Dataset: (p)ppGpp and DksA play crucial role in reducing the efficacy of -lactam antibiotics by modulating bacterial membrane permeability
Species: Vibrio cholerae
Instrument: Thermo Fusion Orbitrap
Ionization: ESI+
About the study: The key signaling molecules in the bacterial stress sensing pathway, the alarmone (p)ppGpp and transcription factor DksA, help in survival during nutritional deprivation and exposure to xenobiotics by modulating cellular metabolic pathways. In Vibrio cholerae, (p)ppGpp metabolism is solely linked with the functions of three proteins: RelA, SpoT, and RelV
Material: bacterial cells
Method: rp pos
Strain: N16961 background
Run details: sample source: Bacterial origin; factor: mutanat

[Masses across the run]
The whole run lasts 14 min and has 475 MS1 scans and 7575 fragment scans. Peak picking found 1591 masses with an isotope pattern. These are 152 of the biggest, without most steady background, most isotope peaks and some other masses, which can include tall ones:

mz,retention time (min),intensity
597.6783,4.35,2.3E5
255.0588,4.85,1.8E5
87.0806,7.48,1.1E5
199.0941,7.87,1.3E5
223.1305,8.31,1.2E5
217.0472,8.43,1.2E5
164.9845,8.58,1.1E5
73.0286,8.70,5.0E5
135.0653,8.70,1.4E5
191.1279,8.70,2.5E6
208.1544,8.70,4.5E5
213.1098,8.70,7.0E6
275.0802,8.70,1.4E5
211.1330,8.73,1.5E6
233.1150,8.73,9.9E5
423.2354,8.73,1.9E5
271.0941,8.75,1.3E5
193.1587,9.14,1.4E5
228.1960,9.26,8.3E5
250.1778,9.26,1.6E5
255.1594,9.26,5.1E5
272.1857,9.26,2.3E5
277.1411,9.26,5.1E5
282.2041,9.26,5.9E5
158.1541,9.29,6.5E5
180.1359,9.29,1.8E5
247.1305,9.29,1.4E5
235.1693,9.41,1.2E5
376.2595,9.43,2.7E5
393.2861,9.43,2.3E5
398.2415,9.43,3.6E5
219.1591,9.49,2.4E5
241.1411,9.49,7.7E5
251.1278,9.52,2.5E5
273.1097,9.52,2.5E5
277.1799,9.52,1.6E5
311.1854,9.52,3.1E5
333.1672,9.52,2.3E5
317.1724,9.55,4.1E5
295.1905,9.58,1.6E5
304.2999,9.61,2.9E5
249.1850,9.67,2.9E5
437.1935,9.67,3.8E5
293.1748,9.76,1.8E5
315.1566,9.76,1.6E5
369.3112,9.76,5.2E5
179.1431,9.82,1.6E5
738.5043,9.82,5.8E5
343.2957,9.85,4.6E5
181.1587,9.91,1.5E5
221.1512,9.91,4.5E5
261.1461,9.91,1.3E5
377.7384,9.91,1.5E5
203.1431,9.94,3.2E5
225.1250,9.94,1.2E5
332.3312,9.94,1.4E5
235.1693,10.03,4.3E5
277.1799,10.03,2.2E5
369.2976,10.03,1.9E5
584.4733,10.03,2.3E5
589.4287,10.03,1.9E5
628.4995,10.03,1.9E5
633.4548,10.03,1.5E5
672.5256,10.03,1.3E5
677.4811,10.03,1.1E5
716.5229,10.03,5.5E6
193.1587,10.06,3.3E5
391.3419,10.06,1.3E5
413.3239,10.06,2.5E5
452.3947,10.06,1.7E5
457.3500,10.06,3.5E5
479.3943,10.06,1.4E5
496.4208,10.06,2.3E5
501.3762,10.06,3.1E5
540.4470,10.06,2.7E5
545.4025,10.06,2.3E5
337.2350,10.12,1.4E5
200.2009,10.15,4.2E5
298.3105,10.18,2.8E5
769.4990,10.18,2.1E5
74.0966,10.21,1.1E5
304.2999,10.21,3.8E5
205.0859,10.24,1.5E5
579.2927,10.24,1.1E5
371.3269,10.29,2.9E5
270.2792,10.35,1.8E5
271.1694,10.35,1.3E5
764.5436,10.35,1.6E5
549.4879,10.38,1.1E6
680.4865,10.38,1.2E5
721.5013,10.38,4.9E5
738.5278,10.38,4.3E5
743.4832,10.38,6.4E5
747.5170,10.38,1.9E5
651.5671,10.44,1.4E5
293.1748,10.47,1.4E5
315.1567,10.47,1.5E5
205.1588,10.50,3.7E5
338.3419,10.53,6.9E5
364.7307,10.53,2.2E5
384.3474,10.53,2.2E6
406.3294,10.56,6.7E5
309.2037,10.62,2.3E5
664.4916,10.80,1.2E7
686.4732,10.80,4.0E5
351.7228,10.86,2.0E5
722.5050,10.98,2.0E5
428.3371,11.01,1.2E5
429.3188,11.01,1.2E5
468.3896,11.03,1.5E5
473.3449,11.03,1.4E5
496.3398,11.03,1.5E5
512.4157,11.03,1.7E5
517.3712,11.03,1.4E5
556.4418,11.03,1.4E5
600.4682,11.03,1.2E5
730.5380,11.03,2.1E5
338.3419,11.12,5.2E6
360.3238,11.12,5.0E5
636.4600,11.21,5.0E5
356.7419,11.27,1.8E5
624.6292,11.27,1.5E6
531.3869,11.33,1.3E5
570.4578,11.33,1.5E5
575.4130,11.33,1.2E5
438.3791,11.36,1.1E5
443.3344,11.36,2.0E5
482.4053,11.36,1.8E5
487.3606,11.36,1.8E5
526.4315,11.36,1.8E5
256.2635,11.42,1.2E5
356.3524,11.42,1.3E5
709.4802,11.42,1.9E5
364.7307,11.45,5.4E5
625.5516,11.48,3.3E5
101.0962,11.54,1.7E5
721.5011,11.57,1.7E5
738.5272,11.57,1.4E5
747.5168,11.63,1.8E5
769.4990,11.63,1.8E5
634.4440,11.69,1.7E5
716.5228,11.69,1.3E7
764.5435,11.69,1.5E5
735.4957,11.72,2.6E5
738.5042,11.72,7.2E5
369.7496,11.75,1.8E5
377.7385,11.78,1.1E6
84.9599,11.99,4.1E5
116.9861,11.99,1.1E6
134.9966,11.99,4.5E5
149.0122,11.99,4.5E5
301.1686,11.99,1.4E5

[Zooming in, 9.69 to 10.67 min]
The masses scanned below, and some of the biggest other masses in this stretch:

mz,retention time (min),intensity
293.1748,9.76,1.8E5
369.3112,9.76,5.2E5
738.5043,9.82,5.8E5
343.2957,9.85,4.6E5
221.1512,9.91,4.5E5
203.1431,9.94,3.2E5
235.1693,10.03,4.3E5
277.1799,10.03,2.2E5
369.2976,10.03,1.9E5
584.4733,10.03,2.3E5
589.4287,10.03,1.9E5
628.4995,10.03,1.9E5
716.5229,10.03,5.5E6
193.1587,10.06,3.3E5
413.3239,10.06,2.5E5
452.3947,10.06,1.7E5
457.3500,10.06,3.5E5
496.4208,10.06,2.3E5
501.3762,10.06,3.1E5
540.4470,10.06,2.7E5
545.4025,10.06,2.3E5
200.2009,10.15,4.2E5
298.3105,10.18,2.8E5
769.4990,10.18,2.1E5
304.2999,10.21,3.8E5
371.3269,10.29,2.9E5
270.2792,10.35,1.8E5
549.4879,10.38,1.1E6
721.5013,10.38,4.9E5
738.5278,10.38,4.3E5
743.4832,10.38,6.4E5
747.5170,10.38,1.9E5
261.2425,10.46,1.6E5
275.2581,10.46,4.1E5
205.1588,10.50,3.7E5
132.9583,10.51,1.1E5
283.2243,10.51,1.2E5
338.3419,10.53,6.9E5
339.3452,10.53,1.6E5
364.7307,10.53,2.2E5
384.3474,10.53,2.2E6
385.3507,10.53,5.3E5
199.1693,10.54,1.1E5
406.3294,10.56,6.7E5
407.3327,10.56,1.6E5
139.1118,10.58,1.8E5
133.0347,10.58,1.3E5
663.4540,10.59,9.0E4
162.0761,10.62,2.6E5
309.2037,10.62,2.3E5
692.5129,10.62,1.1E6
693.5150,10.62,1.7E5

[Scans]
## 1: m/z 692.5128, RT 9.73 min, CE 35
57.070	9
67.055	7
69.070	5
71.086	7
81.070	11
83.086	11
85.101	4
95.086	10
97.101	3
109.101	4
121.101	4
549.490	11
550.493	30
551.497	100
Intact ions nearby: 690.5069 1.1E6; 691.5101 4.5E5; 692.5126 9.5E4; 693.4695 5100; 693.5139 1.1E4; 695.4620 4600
Neutral losses: C2H8NO4P to 551.497. Fragments with one fitting formula: 95.086 C7H11+, 83.086 C6H11+, 81.070 C6H9+, 71.086 C5H11+, 69.070 C5H9+, 67.055 C5H7+, 57.070 C4H9+.

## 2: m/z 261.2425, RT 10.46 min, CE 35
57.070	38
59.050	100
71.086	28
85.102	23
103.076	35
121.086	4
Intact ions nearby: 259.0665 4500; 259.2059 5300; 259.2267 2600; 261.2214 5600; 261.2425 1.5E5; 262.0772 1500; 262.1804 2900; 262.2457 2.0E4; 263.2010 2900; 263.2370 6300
C15H33O3+; most likely C15H32O3 as [M+H]+. No structure assigned. Likely class: Organooxygen compounds.
Peak assignments: 57.070: C4H9+; 59.050: C3H7O+; 71.086: C5H11+; 85.102: C6H13+; 103.076: C5H11O2+
Possible structures for C15H32O3 [M+H]+ (probability): 1-[2-(2-methoxyethoxy)ethoxy]decane, CCCCCCCCCCOCCOCCOC 0.45; other 0.55

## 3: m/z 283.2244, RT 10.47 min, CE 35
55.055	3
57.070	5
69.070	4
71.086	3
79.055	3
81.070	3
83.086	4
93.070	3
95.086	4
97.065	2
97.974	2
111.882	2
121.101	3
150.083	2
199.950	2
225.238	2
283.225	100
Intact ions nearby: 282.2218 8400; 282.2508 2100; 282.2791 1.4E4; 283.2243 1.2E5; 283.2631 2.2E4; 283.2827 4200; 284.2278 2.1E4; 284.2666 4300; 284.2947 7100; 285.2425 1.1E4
C15H32NaO3+; most likely C15H32O3 as [M+Na]+. No structure assigned. Likely class: Organooxygen compounds. Another ion of the same compound would help confirm this.
Peak assignments: 55.055: C4H7+; 57.070: C4H9+; 69.070: C5H9+; 71.086: C5H11+; 79.055: C6H7+; 81.070: C6H9+; 83.086: C6H11+; 93.070: C7H9+; 95.086: C7H11+; 97.065: C6H9O+; 121.101: C9H13+; 283.225: C15H32NaO3+ precursor

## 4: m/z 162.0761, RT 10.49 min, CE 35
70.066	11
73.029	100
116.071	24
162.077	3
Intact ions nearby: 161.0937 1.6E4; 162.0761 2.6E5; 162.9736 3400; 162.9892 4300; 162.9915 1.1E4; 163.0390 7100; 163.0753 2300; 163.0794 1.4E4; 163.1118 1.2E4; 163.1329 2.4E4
The ion is C6H12NO4+.
Peak assignments: 70.066: C4H8N+ loss of C2H4O4; 73.029: C3H5O2+ loss of C3H7NO2; 116.071: C5H10NO2+ loss of CH2O2; 162.077: C6H12NO4+ precursor

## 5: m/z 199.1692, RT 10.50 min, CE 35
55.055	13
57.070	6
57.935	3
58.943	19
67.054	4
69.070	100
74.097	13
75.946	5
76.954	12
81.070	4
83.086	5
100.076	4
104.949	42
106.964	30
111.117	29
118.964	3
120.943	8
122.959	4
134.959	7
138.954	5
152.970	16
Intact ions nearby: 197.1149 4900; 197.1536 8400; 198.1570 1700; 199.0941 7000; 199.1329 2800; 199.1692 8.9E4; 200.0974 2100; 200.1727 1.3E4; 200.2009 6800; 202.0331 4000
The ion is C12H23O2+.
Peak assignments: 55.055: C4H7+; 57.070: C4H9+; 69.070: C5H9+; 83.086: C6H11+; 111.117: C8H15+ loss of C4H8O2

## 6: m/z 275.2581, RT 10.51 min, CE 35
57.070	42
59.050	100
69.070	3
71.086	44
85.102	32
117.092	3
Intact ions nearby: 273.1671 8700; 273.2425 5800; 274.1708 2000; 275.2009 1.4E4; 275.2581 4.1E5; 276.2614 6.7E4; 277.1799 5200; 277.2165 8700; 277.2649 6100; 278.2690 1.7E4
C16H35O3+; most likely C16H34O3 as [M+H]+. No structure assigned.
Peak assignments: 57.070: C4H9+; 59.050: C3H7O+; 71.086: C5H11+; 85.102: C6H13+
Possible structures for C16H34O3 [M+H]+ (probability): 1-(1-decoxypropan-2-yloxy)propan-2-ol, CCCCCCCCCCOCC(C)OCC(C)O 0.11; CC(C)CCCC(C)CCOCC(C)OCC(C)O (in silico) 0.08; other 0.81

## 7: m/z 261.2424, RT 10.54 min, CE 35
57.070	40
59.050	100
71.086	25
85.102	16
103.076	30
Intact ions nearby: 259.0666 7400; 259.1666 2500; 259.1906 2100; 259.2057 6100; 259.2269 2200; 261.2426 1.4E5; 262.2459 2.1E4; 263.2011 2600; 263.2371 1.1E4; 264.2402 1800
C15H33O3+; most likely C15H32O3 as [M+H]+. No structure assigned. Likely class: Organooxygen compounds.
Peak assignments: 57.070: C4H9+; 59.050: C3H7O+; 71.086: C5H11+; 85.102: C6H13+; 103.076: C5H11O2+
Possible structures for C15H32O3 [M+H]+ (probability): 1-[2-(2-methoxyethoxy)ethoxy]decane, CCCCCCCCCCOCCOCCOC 0.45; other 0.55

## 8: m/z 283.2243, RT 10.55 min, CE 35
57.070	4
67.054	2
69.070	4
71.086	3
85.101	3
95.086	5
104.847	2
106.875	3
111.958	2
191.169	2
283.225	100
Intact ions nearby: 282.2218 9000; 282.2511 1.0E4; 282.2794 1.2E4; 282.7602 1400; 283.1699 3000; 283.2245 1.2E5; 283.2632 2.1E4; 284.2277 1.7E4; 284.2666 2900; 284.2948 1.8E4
C15H32NaO3+; most likely C15H32O3 as [M+Na]+. No structure assigned. Likely class: Organooxygen compounds. Another ion of the same compound would help confirm this.
Peak assignments: 57.070: C4H9+; 67.054: C5H7+; 69.070: C5H9+; 71.086: C5H11+; 85.101: C6H13+; 95.086: C7H11+; 283.225: C15H32NaO3+ precursor

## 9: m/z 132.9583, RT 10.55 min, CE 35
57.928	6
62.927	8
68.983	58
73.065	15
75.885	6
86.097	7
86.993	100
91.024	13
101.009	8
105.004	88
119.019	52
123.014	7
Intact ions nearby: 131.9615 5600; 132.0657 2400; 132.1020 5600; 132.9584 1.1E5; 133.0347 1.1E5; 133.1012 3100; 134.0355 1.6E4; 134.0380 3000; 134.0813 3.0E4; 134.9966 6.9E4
No annotation. The spectrum may be mixed.

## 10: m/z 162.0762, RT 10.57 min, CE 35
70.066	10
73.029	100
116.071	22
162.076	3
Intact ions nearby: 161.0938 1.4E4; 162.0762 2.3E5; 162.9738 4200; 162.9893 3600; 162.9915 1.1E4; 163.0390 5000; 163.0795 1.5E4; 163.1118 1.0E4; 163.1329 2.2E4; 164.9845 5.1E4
The ion is C6H12NO4+.
Peak assignments: 70.066: C4H8N+ loss of C2H4O4; 73.029: C3H5O2+ loss of C3H7NO2; 116.071: C5H10NO2+ loss of CH2O2; 162.076: C6H12NO4+ precursor

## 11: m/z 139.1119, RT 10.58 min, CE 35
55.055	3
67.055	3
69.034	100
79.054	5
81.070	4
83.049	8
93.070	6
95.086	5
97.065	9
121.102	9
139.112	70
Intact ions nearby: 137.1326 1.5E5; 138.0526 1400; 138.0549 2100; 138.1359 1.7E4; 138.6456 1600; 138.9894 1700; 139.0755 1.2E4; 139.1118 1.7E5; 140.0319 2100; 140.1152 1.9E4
C9H14O, seen as [M+H]+. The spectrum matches Isophorone, CC1=CC(=O)CC(C)(C)C1 (MSI level 2). (Organic oxygen compounds > Organooxygen compounds).
Peak assignments: 55.055: C4H7+ loss of C5H8O; 69.034: C4H5O+ loss of C5H10; 79.054: C6H7+ loss of C3H8O; 81.070: C6H9+ loss of C3H6O; 83.049: C5H7O+ loss of C4H8; 93.070: C7H9+ loss of C2H6O; 95.086: C7H11+ loss of C2H4O; 97.065: C6H9O+ loss of C3H6; 121.102: C9H13+ loss of H2O; 139.112: C9H15O+ precursor

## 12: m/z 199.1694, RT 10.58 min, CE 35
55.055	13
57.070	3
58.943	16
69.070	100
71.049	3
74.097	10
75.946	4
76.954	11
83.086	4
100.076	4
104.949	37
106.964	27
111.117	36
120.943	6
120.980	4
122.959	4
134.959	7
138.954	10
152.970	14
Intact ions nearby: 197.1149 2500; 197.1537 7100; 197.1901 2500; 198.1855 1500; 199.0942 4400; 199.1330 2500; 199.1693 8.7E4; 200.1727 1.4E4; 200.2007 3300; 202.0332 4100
The ion is C12H23O2+.
Peak assignments: 55.055: C4H7+; 69.070: C5H9+; 111.117: C8H15+ loss of C4H8O2

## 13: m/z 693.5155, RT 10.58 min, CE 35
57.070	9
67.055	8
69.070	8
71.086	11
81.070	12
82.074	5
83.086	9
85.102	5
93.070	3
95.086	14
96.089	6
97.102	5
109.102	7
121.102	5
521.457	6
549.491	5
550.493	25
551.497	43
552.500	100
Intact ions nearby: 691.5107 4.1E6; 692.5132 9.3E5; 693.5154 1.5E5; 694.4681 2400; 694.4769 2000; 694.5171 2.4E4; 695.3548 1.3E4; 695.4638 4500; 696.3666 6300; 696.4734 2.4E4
Best ion formula, uncertain: C36H74N2O8P+. Another ion of the same compound would help confirm this.
Peak assignments: 57.070: C4H9+; 67.055: C5H7+; 69.070: C5H9+; 71.086: C5H11+; 81.070: C6H9+; 83.086: C6H11+; 85.102: C6H13+; 95.086: C7H11+; 97.102: C7H13+; 109.102: C8H13+; 121.102: C9H13+; 521.457: C33H61O4+; 549.491: C35H65O4+; 552.500: C34H66NO4+

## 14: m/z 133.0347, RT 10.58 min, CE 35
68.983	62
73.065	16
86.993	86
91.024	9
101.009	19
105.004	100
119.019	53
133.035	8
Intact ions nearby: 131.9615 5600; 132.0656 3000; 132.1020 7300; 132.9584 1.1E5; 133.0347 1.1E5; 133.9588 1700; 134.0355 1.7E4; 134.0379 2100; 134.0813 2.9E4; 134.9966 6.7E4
Probably not a sample metabolite as such: magnesium adduct ion, MgC3H9O4+. The spectrum may be mixed.

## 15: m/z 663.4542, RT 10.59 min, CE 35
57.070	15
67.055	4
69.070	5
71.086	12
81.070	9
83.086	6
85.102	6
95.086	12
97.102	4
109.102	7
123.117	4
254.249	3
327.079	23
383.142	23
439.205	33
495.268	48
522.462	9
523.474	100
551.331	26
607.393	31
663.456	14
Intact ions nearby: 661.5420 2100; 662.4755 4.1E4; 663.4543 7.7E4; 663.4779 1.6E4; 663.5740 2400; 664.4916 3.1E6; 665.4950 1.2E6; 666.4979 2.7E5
C42H64O4P+; most likely C42H63O4P as [M+H]+. No structure assigned. Likely class: Organic phosphoric acids and derivatives.
Peak assignments: 57.070: C4H9+; 67.055: C5H7+; 69.070: C5H9+; 71.086: C5H11+; 81.070: C6H9+; 83.086: C6H11+; 85.102: C6H13+; 95.086: C7H11+; 109.102: C8H13+; 327.079: C18H16O4P+; 383.142: C22H24O4P+; 439.205: C26H32O4P+; 495.268: C30H40O4P+; 551.331: C34H48O4P+; 607.393: C38H56O4P+ loss of C4H8; 663.456: C42H64O4P+ precursor
Possible structures for C42H63O4P [M+H]+ (probability): Tris(2,4-di-tert-butylphenyl)phosphate, CC(C)(C)c1ccc(OP(=O)(Oc2ccc(C(C)(C)C)cc2C(C)(C)C)Oc2ccc(C(C)(C)C)cc2C(C)(C)C)c(C(C)(C)C)c1 0.24; tris(3,5-ditert-butylphenyl) phosphate, CC(C)(C)c1cc(OP(=O)(Oc2cc(C(C)(C)C)cc(C(C)(C)C)c2)Oc2cc(C(C)(C)C)cc(C(C)(C)C)c2)cc(C(C)(C)C)c1 0.07; tris(3,4-ditert-butylphenyl) phosphate, CC(C)(C)c1ccc(OP(=O)(Oc2ccc(C(C)(C)C)c(C(C)(C)C)c2)Oc2ccc(C(C)(C)C)c(C(C)(C)C)c2)cc1C(C)(C)C 0.05; tris(2,5-ditert-butylphenyl) phosphate, CC(C)(C)c1ccc(C(C)(C)C)c(OP(=O)(Oc2cc(C(C)(C)C)ccc2C(C)(C)C)Oc2cc(C(C)(C)C)ccc2C(C)(C)C)c1 0.03; other 0.61

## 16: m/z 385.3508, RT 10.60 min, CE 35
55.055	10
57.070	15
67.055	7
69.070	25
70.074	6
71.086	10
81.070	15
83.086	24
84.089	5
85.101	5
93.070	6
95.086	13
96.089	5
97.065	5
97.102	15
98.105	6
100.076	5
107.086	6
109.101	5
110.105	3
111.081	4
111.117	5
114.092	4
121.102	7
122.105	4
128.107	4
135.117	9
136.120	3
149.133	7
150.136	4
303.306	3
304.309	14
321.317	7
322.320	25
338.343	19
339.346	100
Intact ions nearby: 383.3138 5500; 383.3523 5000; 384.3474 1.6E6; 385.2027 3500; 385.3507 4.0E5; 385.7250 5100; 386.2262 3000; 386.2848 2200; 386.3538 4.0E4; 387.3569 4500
The ion is C23H46NO3+. The selected precursor is its M+1 isotope peak.

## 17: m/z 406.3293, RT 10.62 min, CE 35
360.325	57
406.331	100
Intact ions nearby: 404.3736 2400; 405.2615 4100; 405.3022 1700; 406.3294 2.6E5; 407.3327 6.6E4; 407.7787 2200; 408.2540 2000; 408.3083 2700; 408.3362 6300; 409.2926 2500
Best ion formula, uncertain: C23H45NNaO3+.
Peak assignments: 360.325: C22H43NNaO+ loss of CH2O2; 406.331: C23H45NNaO3+ precursor

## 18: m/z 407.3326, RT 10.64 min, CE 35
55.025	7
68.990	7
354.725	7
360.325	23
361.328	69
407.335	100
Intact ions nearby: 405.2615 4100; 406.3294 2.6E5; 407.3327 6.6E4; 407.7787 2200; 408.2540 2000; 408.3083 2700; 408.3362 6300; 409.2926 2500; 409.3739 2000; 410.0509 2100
Best ion formula, uncertain: C23H45NNaO3+. The selected precursor is its M+1 isotope peak.

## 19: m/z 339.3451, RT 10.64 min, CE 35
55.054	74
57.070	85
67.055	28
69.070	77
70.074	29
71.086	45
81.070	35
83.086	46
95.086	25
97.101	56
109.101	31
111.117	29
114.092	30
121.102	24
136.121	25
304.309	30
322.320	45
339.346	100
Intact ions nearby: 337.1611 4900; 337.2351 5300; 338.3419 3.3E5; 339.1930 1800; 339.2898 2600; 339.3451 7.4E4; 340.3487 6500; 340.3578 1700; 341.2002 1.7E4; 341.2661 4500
A weak lead: FA 22:1 amide, C22H43NO, [M+H]+. The selected precursor is its M+1 isotope peak.

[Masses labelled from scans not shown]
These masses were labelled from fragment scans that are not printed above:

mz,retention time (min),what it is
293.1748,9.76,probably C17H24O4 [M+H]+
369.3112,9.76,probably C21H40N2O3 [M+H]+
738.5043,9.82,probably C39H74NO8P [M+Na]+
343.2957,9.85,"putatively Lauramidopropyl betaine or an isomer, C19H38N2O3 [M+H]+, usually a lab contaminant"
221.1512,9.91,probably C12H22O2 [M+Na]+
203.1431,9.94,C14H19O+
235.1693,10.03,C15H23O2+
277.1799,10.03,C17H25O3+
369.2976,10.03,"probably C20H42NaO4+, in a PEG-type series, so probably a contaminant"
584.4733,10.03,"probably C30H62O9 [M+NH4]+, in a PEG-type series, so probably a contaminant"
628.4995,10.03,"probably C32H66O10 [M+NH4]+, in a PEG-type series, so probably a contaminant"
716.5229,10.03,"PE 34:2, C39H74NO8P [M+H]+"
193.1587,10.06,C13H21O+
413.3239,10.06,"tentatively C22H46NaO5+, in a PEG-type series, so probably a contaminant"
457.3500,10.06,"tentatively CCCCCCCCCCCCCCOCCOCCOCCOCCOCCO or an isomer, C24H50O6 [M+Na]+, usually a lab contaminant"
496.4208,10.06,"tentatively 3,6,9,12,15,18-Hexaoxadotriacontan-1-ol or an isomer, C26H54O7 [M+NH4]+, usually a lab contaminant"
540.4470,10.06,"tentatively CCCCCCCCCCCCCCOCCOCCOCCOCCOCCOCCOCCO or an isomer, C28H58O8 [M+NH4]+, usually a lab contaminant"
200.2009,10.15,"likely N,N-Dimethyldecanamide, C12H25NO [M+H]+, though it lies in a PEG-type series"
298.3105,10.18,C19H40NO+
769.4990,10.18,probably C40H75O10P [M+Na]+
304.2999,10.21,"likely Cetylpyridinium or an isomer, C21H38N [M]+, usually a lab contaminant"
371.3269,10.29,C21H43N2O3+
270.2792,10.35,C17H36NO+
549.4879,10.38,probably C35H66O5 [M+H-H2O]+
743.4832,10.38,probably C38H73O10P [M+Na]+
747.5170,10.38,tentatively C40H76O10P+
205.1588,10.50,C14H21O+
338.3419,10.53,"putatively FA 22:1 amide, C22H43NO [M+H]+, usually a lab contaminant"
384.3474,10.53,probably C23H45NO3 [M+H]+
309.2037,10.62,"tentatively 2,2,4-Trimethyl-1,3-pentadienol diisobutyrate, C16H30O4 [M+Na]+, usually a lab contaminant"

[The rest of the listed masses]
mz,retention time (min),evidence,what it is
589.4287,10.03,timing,"probably [M+Na]+ of the molecule that gives 584.4733 (C30H62O9), in a PEG-type series, so probably a contaminant"
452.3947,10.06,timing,"probably [M+NH4]+ of the molecule that gives 457.3500 (tentatively CCCCCCCCCCCCCCOCCOCCOCCOCCOCCO or an isomer), usually a lab contaminant"
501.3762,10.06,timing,"probably [M+Na]+ of the molecule that gives 496.4208 (tentatively 3,6,9,12,15,18-Hexaoxadotriacontan-1-ol or an isomer), usually a lab contaminant"
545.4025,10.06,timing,"probably [M+Na]+ of the molecule that gives 540.4470 (tentatively CCCCCCCCCCCCCCOCCOCCOCCOCCOCCOCCOCCO or an isomer), usually a lab contaminant"
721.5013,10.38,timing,probably [M+H]+ of the molecule that gives 743.4832 (C38H73O10P)
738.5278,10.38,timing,probably [M+NH4]+ of the molecule that gives 743.4832 (C38H73O10P)
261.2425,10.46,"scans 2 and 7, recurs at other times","probably C15H32O3 [M+H]+ (perhaps background, or a peak's tail)"
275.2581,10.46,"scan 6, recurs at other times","probably C16H34O3 [M+H]+ (perhaps background, or a peak's tail)"
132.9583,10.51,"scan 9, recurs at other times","not assigned (perhaps background, or a peak's tail)"
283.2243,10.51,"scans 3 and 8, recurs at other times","probably C15H32O3 [M+Na]+ (perhaps background, or a peak's tail)"
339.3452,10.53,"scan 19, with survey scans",probably an isotope peak of 338.3419
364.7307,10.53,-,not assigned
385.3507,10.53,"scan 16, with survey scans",probably an isotope peak of 384.3474
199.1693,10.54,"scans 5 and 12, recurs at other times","C12H23O2+ (perhaps background, or a peak's tail)"
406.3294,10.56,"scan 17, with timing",probably [M+Na]+ of the molecule that gives 384.3474 (C23H45NO3)
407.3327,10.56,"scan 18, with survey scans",probably an isotope peak of 406.3294
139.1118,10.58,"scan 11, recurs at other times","putatively Isophorone, C9H14O [M+H]+ (perhaps background, or a peak's tail)"
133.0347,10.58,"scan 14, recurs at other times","probably a magnesium adduct ion (perhaps background, or a peak's tail)"
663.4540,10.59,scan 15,probably C42H63O4P [M+H]+
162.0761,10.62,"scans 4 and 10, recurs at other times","C6H12NO4+ (perhaps background, or a peak's tail)"
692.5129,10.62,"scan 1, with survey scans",probably an isotope peak of 690.5071
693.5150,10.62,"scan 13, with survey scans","probably an isotope peak of 690.5071, and not the ion that its scan alone suggests"

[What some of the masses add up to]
- At 10.03 min, 2 masses probably come from one molecule, C30H62O9, in a PEG-type series, so probably a contaminant: 584.4733 [M+NH4]+ and 589.4287 [M+Na]+.
- At 10.06 min, 2 masses probably come from one molecule, tentatively CCCCCCCCCCCCCCOCCOCCOCCOCCOCCO or an isomer (C24H50O6), usually a lab contaminant: 457.3500 [M+Na]+ and 452.3947 [M+NH4]+.
- At 10.06 min, 2 masses probably come from one molecule, tentatively CCCCCCCCCCCCCCOCCOCCOCCOCCOCCOCCOCCO or an isomer (C28H58O8), usually a lab contaminant: 540.4470 [M+NH4]+ and 545.4025 [M+Na]+.
- At 10.06 min, 2 masses probably come from one molecule, tentatively 3,6,9,12,15,18-Hexaoxadotriacontan-1-ol or an isomer (C26H54O7), usually a lab contaminant: 496.4208 [M+NH4]+ and 501.3762 [M+Na]+.
- At 10.38 min, 3 masses probably come from one molecule, C38H73O10P: 743.4832 [M+Na]+, 721.5013 [M+H]+ and 738.5278 [M+NH4]+.
- At 10.53 min, 2 masses probably come from one molecule, C23H45NO3: 384.3474 [M+H]+ and 406.3294 [M+Na]+.